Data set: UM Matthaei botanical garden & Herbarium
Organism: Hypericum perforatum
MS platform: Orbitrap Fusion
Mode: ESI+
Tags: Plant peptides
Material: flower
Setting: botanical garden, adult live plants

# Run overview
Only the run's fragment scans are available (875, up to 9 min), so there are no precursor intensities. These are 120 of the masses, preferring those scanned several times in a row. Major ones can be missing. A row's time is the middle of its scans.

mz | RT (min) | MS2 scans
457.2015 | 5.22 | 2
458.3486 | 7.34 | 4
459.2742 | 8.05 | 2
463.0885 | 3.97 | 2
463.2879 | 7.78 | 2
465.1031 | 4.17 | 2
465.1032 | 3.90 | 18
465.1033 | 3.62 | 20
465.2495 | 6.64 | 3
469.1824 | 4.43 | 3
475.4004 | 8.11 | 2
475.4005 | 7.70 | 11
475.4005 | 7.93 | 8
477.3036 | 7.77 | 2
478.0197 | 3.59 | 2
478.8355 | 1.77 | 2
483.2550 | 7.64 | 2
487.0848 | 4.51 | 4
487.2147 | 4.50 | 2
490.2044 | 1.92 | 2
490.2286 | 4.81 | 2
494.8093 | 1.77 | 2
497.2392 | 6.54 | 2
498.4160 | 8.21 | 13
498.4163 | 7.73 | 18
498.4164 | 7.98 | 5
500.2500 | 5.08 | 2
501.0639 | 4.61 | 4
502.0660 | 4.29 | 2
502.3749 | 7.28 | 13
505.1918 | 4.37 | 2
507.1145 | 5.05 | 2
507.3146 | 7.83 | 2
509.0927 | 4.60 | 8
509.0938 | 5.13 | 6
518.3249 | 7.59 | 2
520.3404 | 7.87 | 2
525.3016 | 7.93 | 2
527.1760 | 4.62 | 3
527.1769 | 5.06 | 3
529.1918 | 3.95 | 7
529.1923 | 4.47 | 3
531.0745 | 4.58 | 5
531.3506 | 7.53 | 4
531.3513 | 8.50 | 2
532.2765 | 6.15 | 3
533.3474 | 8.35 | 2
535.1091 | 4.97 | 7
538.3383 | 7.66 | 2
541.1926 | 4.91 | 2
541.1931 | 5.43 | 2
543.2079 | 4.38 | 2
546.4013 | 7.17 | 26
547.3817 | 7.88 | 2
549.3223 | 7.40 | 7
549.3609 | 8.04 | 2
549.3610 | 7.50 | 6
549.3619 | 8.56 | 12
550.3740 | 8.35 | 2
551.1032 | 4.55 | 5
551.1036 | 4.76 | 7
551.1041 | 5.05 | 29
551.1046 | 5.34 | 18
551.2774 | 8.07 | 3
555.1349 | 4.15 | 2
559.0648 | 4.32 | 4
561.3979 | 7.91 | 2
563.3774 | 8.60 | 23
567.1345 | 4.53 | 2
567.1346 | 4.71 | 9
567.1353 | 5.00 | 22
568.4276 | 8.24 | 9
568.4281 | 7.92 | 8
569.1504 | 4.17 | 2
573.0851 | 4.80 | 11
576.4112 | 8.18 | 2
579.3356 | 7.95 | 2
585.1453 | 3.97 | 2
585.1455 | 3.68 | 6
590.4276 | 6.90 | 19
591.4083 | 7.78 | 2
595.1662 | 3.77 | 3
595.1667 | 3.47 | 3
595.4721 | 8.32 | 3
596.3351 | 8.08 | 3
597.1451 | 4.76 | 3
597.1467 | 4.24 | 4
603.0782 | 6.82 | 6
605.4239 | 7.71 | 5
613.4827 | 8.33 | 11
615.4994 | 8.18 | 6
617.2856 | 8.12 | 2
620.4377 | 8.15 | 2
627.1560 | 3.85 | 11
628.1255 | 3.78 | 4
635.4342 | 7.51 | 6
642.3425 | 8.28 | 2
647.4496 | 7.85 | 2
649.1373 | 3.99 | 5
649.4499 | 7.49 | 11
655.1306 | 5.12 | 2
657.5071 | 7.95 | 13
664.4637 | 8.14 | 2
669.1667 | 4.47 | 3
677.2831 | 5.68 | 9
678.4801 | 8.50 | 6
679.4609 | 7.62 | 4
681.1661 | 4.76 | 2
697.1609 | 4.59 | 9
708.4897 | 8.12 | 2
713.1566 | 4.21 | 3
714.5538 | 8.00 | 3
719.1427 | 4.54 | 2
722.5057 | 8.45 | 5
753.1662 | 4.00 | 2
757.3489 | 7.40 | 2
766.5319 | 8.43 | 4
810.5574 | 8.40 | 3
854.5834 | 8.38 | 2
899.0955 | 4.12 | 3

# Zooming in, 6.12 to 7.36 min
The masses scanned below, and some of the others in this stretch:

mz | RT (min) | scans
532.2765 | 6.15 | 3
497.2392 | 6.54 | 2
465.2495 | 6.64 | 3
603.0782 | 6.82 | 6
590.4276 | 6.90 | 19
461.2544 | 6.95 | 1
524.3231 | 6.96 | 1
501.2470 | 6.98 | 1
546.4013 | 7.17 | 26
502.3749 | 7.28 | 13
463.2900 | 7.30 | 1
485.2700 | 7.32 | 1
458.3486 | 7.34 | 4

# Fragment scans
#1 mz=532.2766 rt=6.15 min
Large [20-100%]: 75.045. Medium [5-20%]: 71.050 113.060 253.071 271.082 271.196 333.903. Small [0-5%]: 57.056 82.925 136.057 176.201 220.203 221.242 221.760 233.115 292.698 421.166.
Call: Fragments with one fitting formula: 113.060 C6H9O2+, 75.045 C3H7O2+, 71.050 C4H7O+.

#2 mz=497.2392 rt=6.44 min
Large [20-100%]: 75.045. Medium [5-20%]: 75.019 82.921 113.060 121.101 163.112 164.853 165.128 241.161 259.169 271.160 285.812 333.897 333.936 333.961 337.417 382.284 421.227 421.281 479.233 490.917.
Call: Fragments with one fitting formula: 165.128 C11H17O+, 163.112 C11H15O+, 121.101 C9H13+, 113.060 C6H9O2+, 75.045 C3H7O2+.

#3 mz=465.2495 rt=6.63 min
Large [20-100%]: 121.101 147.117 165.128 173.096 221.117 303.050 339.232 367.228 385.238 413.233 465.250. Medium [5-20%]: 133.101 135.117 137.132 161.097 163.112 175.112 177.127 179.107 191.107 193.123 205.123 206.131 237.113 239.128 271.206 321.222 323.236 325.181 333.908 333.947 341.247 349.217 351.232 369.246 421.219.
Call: Fragments with one fitting formula: 165.128 C11H17O+, 163.112 C11H15O+, 147.117 C11H15+, 137.132 C10H17+, 135.117 C10H15+, 133.101 C10H13+, 121.101 C9H13+.

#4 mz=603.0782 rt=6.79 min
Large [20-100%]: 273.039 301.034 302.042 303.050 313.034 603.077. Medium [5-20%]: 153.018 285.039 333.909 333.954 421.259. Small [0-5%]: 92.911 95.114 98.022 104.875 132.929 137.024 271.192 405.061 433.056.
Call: Ion formula C30H19O14+; adduct and structure open. Confidence 0.99.
Assigned peaks:
- 153.018: C7H5O4+
- 273.039: C14H9O6+
- 285.039: C15H9O6+
- 301.034: C15H9O7+
- 302.042: C15H10O7+•
- 303.050: C15H11O7+
- 313.034: C16H9O7+
- 405.061: C22H13O8+
- 433.056: C23H13O9+
- 603.077: C30H19O14+ precursor

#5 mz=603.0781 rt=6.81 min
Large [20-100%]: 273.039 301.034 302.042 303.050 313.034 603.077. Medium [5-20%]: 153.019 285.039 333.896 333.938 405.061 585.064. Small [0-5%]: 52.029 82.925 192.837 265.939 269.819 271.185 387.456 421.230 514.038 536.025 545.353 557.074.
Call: Ion formula C30H19O14+; adduct and structure open. Confidence 0.99.
Assigned peaks:
- 153.019: C7H5O4+
- 273.039: C14H9O6+
- 285.039: C15H9O6+
- 301.034: C15H9O7+
- 302.042: C15H10O7+•
- 303.050: C15H11O7+
- 313.034: C16H9O7+
- 405.061: C22H13O8+
- 585.064: C30H17O13+ loss of H2O
- 603.077: C30H19O14+ precursor

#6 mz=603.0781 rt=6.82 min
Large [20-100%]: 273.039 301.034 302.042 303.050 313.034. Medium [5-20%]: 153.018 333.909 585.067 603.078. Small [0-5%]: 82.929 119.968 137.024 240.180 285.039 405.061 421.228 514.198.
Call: Ion formula C30H19O14+; adduct and structure open. Confidence 0.99.
Assigned peaks:
- 153.018: C7H5O4+
- 273.039: C14H9O6+
- 301.034: C15H9O7+
- 302.042: C15H10O7+•
- 303.050: C15H11O7+
- 313.034: C16H9O7+
- 585.067: C30H17O13+ loss of H2O
- 603.078: C30H19O14+ precursor

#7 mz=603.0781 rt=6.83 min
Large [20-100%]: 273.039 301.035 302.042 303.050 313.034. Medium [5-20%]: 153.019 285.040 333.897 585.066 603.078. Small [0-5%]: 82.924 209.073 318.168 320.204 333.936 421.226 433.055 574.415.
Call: Ion formula C30H19O14+; adduct and structure open. Confidence 0.99.
Assigned peaks:
- 153.019: C7H5O4+
- 273.039: C14H9O6+
- 285.040: C15H9O6+
- 301.035: C15H9O7+
- 302.042: C15H10O7+•
- 303.050: C15H11O7+
- 313.034: C16H9O7+
- 585.066: C30H17O13+ loss of H2O
- 603.078: C30H19O14+ precursor

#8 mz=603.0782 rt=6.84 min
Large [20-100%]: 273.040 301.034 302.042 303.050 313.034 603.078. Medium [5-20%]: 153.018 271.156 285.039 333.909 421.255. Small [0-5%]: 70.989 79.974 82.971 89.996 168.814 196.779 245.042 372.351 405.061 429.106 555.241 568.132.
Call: Ion formula C30H19O14+; adduct and structure open. Confidence 0.99.
Assigned peaks:
- 153.018: C7H5O4+
- 273.040: C14H9O6+
- 285.039: C15H9O6+
- 301.034: C15H9O7+
- 302.042: C15H10O7+•
- 303.050: C15H11O7+
- 313.034: C16H9O7+
- 405.061: C22H13O8+
- 603.078: C30H19O14+ precursor

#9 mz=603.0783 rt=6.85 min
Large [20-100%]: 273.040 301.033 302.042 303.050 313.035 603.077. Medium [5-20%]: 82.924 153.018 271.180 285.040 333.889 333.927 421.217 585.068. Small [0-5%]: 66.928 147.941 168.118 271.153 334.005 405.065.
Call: Ion formula C30H19O14+; adduct and structure open. Confidence 0.99. Likely class: Flavonoids.
Assigned peaks:
- 153.018: C7H5O4+
- 273.040: C14H9O6+
- 285.040: C15H9O6+
- 301.033: C15H9O7+
- 302.042: C15H10O7+•
- 303.050: C15H11O7+
- 313.035: C16H9O7+
- 585.068: C30H17O13+ loss of H2O
- 603.077: C30H19O14+ precursor

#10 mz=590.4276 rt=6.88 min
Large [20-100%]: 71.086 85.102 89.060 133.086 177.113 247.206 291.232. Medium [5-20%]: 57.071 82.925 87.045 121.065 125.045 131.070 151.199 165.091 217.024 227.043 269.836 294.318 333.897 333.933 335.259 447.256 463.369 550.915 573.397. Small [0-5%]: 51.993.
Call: [M+NH4]+ of C31H56O9; a weak lead is CCCCCCCCCc1ccc(OCCOCCOCCOCCOCCOCCOCCOCCO)cc1 or something close to it. Confidence 0.52.
Possible structures for C31H56O9 [M+NH4]+ (probability):
- CCCCCCCCCc1ccc(OCCOCCOCCOCCOCCOCCOCCOCCO)cc1 (0.42)
- CCCCCCC(C)(C)c1ccc(OCCOCCOCCOCCOCCOCCOCCOCCO)cc1 (0.07)
- CCC(C)CCC(CC)c1ccc(OCCOCCOCCOCCOCCOCCOCCOCCO)cc1 (0.03)
- not listed (0.48)
Assigned peaks:
- 57.071: C4H9+
- 71.086: C5H11+
- 85.102: C6H13+
- 87.045: C4H7O2+
- 121.065: C8H9O+
- 125.045: C3H9O5+
- 131.070: C6H11O3+
- 165.091: C10H13O2+
- 247.206: C17H27O+
- 291.232: C19H31O2+

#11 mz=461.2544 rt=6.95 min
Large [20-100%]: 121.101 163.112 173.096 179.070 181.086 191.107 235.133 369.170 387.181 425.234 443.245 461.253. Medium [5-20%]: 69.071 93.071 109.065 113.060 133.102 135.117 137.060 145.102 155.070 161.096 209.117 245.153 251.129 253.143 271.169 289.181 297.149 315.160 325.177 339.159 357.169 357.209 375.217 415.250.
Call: Tentative composition C26H37O7+. Confidence 0.70.
Assigned peaks:
- 69.071: C5H9+
- 93.071: C7H9+
- 109.065: C7H9O+
- 113.060: C6H9O2+
- 121.101: C9H13+
- 133.102: C10H13+
- 135.117: C10H15+
- 137.060: C8H9O2+
- 145.102: C11H13+
- 155.070: C8H11O3+
- 161.096: C11H13O+
- 163.112: C11H15O+
- 173.096: C12H13O+
- 179.070: C10H11O3+
- 181.086: C10H13O3+
- 191.107: C12H15O2+
- 209.117: C12H17O3+
- 235.133: C14H19O3+
- 245.153: C16H21O2+
- 251.129: C14H19O4+
- 253.143: C14H21O4+
- 271.169: C18H23O2+
- 289.181: C18H25O3+
- 297.149: C19H21O3+
- 315.160: C19H23O4+
- 357.169: C21H25O5+
- 375.217: C22H31O5+ loss of C4H6O2
- 387.181: C22H27O6+ loss of C4H10O
- 415.250: C25H35O5+ loss of CH2O2
- 425.234: C26H33O5+ loss of 2 H2O
- 443.245: C26H35O6+ loss of H2O
- 461.253: C26H37O7+ precursor

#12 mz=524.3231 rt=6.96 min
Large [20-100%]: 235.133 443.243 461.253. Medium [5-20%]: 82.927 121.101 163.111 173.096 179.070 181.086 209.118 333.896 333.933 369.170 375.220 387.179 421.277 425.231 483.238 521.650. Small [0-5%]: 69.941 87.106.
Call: Fragments with one fitting formula: 121.101 C9H13+. Ranked ion formulas (unconfirmed): C28H46NO8+ 0.34.

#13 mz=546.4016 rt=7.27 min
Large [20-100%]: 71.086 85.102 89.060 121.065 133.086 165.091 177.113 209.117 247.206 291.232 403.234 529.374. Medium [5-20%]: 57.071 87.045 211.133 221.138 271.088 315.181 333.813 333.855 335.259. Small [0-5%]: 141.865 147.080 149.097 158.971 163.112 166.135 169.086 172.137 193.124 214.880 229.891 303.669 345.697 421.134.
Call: [M+NH4]+ of C29H52O8; a weak lead is CCCCCCCCCc1ccc(OCCOCCOCCOCCOCCOCCOCCO)cc1 or something close to it. Confidence 0.52. Likely class: Benzene and substituted derivatives.
Possible structures for C29H52O8 [M+NH4]+ (probability):
- CCCCCCCCCc1ccc(OCCOCCOCCOCCOCCOCCOCCO)cc1 (0.22)
- CCCCCCC(C)(C)c1ccc(OCCOCCOCCOCCOCCOCCOCCO)cc1 (0.18)
- not listed (0.60)
Assigned peaks:
- 57.071: C4H9+
- 71.086: C5H11+
- 85.102: C6H13+
- 87.045: C4H7O2+
- 121.065: C8H9O+
- 147.080: C10H11O+
- 149.097: C10H13O+
- 165.091: C10H13O2+
- 169.086: C9H13O3+
- 209.117: C12H17O3+
- 211.133: C12H19O3+
- 247.206: C17H27O+
- 291.232: C19H31O2+
- 315.181: C16H27O6+
- 403.234: C20H35O8+
- 529.374: C29H53O8+ loss of NH3

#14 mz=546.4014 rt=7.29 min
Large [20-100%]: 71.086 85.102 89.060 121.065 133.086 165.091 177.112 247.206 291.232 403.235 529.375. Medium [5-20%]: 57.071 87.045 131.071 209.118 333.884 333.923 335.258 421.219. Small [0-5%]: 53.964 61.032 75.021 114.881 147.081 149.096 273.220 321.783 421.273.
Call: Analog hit: Nonoxynol-9 | CCCCCCCCCc1ccc(OCCOCCOCCOCCOCCOCCOCCOCCOCCO)cc1 | [M+NH4]+ | delta -88.0524 | -C4H8O2. 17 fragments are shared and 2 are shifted. Ion C29H56NO8+, neutral C29H52O8. The link is tentative.
Assigned peaks:
- 57.071: C4H9+
- 71.086: C5H11+
- 85.102: C6H13+
- 87.045: C4H7O2+
- 121.065: C8H9O+
- 131.071: C6H11O3+
- 147.081: C10H11O+
- 149.096: C10H13O+
- 165.091: C10H13O2+
- 209.118: C12H17O3+
- 247.206: C17H27O+
- 273.220: C19H29O+
- 291.232: C19H31O2+
- 403.235: C20H35O8+
- 529.375: C29H53O8+ loss of NH3

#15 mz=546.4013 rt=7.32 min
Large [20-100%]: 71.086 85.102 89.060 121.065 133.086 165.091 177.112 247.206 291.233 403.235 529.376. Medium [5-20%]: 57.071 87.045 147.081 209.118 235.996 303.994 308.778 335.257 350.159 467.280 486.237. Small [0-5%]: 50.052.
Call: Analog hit: Nonoxynol-9 | CCCCCCCCCc1ccc(OCCOCCOCCOCCOCCOCCOCCOCCOCCO)cc1 | [M+NH4]+ | delta -88.0524 | -C4H8O2. (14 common, 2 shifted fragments) So [M+NH4]+ of C29H52O8. The formula is firmer than the structure.
Assigned peaks:
- 57.071: C4H9+
- 71.086: C5H11+
- 85.102: C6H13+
- 87.045: C4H7O2+
- 121.065: C8H9O+
- 147.081: C10H11O+
- 165.091: C10H13O2+
- 209.118: C12H17O3+
- 247.206: C17H27O+
- 291.233: C19H31O2+
- 403.235: C20H35O8+
- 529.376: C29H53O8+ loss of NH3

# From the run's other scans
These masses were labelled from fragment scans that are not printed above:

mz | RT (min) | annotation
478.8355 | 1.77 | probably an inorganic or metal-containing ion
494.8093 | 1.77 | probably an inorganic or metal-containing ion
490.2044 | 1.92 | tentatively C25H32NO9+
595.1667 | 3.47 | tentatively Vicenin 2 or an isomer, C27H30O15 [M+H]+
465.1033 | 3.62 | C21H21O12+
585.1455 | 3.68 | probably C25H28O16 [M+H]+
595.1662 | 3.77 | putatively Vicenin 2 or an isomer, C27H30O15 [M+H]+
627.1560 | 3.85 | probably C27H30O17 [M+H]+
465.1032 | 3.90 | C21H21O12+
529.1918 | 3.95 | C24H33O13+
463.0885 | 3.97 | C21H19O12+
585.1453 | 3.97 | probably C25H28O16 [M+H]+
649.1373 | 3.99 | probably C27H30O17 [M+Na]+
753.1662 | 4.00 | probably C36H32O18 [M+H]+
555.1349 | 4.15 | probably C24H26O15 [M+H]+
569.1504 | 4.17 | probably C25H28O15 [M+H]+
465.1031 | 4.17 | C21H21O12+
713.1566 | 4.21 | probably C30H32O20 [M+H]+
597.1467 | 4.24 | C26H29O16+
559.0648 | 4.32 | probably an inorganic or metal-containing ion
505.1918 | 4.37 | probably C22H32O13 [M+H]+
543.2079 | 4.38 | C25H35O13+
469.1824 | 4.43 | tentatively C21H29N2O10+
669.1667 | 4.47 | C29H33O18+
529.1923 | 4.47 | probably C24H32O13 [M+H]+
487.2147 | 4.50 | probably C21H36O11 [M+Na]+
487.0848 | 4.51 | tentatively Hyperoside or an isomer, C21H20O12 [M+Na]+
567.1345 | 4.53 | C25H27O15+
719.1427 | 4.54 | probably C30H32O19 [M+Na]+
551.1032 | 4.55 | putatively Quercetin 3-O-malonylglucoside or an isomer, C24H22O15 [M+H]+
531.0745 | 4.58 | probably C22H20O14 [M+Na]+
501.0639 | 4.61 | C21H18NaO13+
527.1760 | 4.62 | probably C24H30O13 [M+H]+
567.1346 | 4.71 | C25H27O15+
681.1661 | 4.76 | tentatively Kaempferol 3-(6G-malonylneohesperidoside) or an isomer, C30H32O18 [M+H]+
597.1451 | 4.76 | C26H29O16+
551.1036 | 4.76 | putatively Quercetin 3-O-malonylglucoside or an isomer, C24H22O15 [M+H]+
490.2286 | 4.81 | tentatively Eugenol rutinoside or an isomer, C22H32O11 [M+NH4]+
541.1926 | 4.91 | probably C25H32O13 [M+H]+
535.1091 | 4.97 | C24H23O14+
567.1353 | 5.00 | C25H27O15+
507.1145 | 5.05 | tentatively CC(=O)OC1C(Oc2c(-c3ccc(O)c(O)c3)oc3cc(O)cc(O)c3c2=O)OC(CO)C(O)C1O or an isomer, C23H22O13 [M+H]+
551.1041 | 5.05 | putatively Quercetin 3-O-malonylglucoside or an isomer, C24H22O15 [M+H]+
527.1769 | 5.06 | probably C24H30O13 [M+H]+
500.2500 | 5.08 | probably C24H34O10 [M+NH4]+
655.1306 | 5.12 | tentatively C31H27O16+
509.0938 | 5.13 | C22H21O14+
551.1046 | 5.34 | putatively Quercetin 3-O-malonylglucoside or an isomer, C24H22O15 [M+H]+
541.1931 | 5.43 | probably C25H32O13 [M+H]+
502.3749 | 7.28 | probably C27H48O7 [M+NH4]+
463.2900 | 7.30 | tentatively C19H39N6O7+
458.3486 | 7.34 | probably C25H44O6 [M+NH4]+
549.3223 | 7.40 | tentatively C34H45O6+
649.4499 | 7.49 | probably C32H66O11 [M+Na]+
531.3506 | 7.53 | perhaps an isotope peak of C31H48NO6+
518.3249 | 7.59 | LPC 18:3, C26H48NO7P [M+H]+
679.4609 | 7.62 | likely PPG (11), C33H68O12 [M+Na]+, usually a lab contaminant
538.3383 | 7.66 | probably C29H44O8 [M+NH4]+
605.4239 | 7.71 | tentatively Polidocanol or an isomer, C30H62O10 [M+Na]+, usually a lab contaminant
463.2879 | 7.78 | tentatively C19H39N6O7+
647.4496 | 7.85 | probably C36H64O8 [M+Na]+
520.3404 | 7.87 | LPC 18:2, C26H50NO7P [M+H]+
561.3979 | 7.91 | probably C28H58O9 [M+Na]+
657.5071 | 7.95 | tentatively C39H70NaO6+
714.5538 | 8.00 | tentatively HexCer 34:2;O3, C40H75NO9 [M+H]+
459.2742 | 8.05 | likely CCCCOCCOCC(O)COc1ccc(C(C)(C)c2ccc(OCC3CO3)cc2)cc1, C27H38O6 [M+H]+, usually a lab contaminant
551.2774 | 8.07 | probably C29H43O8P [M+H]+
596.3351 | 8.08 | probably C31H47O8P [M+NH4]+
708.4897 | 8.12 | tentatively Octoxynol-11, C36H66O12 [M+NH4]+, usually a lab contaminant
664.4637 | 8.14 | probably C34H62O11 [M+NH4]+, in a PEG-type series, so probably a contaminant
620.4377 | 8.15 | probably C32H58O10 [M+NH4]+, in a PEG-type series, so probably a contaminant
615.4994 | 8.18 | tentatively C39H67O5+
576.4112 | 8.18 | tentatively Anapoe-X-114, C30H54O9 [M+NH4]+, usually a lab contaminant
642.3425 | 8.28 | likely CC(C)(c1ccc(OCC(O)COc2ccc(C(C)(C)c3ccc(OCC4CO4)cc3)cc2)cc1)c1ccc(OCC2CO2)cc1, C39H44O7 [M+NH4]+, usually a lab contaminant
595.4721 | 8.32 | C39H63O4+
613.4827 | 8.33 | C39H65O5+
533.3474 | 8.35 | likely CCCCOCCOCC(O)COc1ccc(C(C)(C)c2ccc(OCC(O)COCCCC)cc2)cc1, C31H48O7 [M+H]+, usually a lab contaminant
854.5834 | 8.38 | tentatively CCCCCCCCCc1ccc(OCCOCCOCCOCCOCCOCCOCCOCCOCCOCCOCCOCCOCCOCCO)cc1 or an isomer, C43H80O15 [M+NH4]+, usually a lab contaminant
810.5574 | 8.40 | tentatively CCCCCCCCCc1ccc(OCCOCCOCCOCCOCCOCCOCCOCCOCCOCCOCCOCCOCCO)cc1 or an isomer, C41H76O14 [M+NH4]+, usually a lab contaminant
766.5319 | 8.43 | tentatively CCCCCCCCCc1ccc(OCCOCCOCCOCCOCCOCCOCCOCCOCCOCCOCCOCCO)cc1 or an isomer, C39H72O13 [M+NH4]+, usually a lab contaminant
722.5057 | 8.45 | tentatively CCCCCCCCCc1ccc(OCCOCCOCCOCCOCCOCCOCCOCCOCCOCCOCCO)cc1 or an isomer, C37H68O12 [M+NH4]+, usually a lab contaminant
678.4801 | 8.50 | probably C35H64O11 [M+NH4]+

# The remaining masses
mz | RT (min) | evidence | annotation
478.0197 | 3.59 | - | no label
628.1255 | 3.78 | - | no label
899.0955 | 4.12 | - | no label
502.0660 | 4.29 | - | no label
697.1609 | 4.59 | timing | probably [M+H]+ of the molecule that gives 719.1427 (C30H32O19)
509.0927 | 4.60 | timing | probably [M+H]+ of the molecule that gives 531.0745 (C22H20O14)
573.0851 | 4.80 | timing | probably [M+Na]+ of the molecule that gives 551.1036 (putatively Quercetin 3-O-malonylglucoside or an isomer)
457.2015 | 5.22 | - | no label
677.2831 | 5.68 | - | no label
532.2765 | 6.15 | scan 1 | no label
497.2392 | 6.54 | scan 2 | no label
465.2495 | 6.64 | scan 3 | no label
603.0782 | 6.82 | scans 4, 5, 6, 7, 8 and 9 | C30H19O14+
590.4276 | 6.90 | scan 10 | tentatively CCCCCCCCCc1ccc(OCCOCCOCCOCCOCCOCCOCCOCCO)cc1 or an isomer, C31H56O9 [M+NH4]+, usually a lab contaminant
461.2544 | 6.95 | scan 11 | tentatively C26H37O7+
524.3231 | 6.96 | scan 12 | no label
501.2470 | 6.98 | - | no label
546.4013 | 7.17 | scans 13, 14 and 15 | tentatively CCCCCCCCCc1ccc(OCCOCCOCCOCCOCCOCCOCCO)cc1 or an isomer, C29H52O8 [M+NH4]+, usually a lab contaminant
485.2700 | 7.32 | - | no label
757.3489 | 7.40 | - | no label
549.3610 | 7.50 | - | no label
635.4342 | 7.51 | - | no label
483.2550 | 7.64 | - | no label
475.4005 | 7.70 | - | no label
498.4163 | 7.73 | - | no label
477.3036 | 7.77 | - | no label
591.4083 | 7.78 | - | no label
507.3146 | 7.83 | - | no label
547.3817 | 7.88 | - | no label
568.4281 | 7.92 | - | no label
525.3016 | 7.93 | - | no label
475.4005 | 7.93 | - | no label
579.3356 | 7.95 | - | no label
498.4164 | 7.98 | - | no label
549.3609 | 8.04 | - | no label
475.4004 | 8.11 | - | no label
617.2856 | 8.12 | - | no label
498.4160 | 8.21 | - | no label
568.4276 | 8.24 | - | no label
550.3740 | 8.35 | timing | probably [M+NH4]+ of the molecule that gives 533.3474 (C31H48O7), usually a lab contaminant
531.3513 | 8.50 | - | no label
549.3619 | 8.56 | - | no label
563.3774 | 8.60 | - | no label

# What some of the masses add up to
- At 4.54 min, 2 masses probably come from one molecule, C30H32O19: 719.1427 [M+Na]+ and 697.1609 [M+H]+.
- At 4.58 min, 2 masses probably come from one molecule, C22H20O14: 531.0745 [M+Na]+ and 509.0927 [M+H]+.
- At 4.76 min, 2 masses probably come from one molecule, putatively Quercetin 3-O-malonylglucoside or an isomer (C24H22O15): 551.1036 [M+H]+ and 573.0851 [M+Na]+.
- At 8.35 min, 2 masses probably come from one molecule, likely CCCCOCCOCC(O)COc1ccc(C(C)(C)c2ccc(OCC(O)COCCCC)cc2)cc1 (C31H48O7), usually a lab contaminant: 533.3474 [M+H]+ and 550.3740 [M+NH4]+.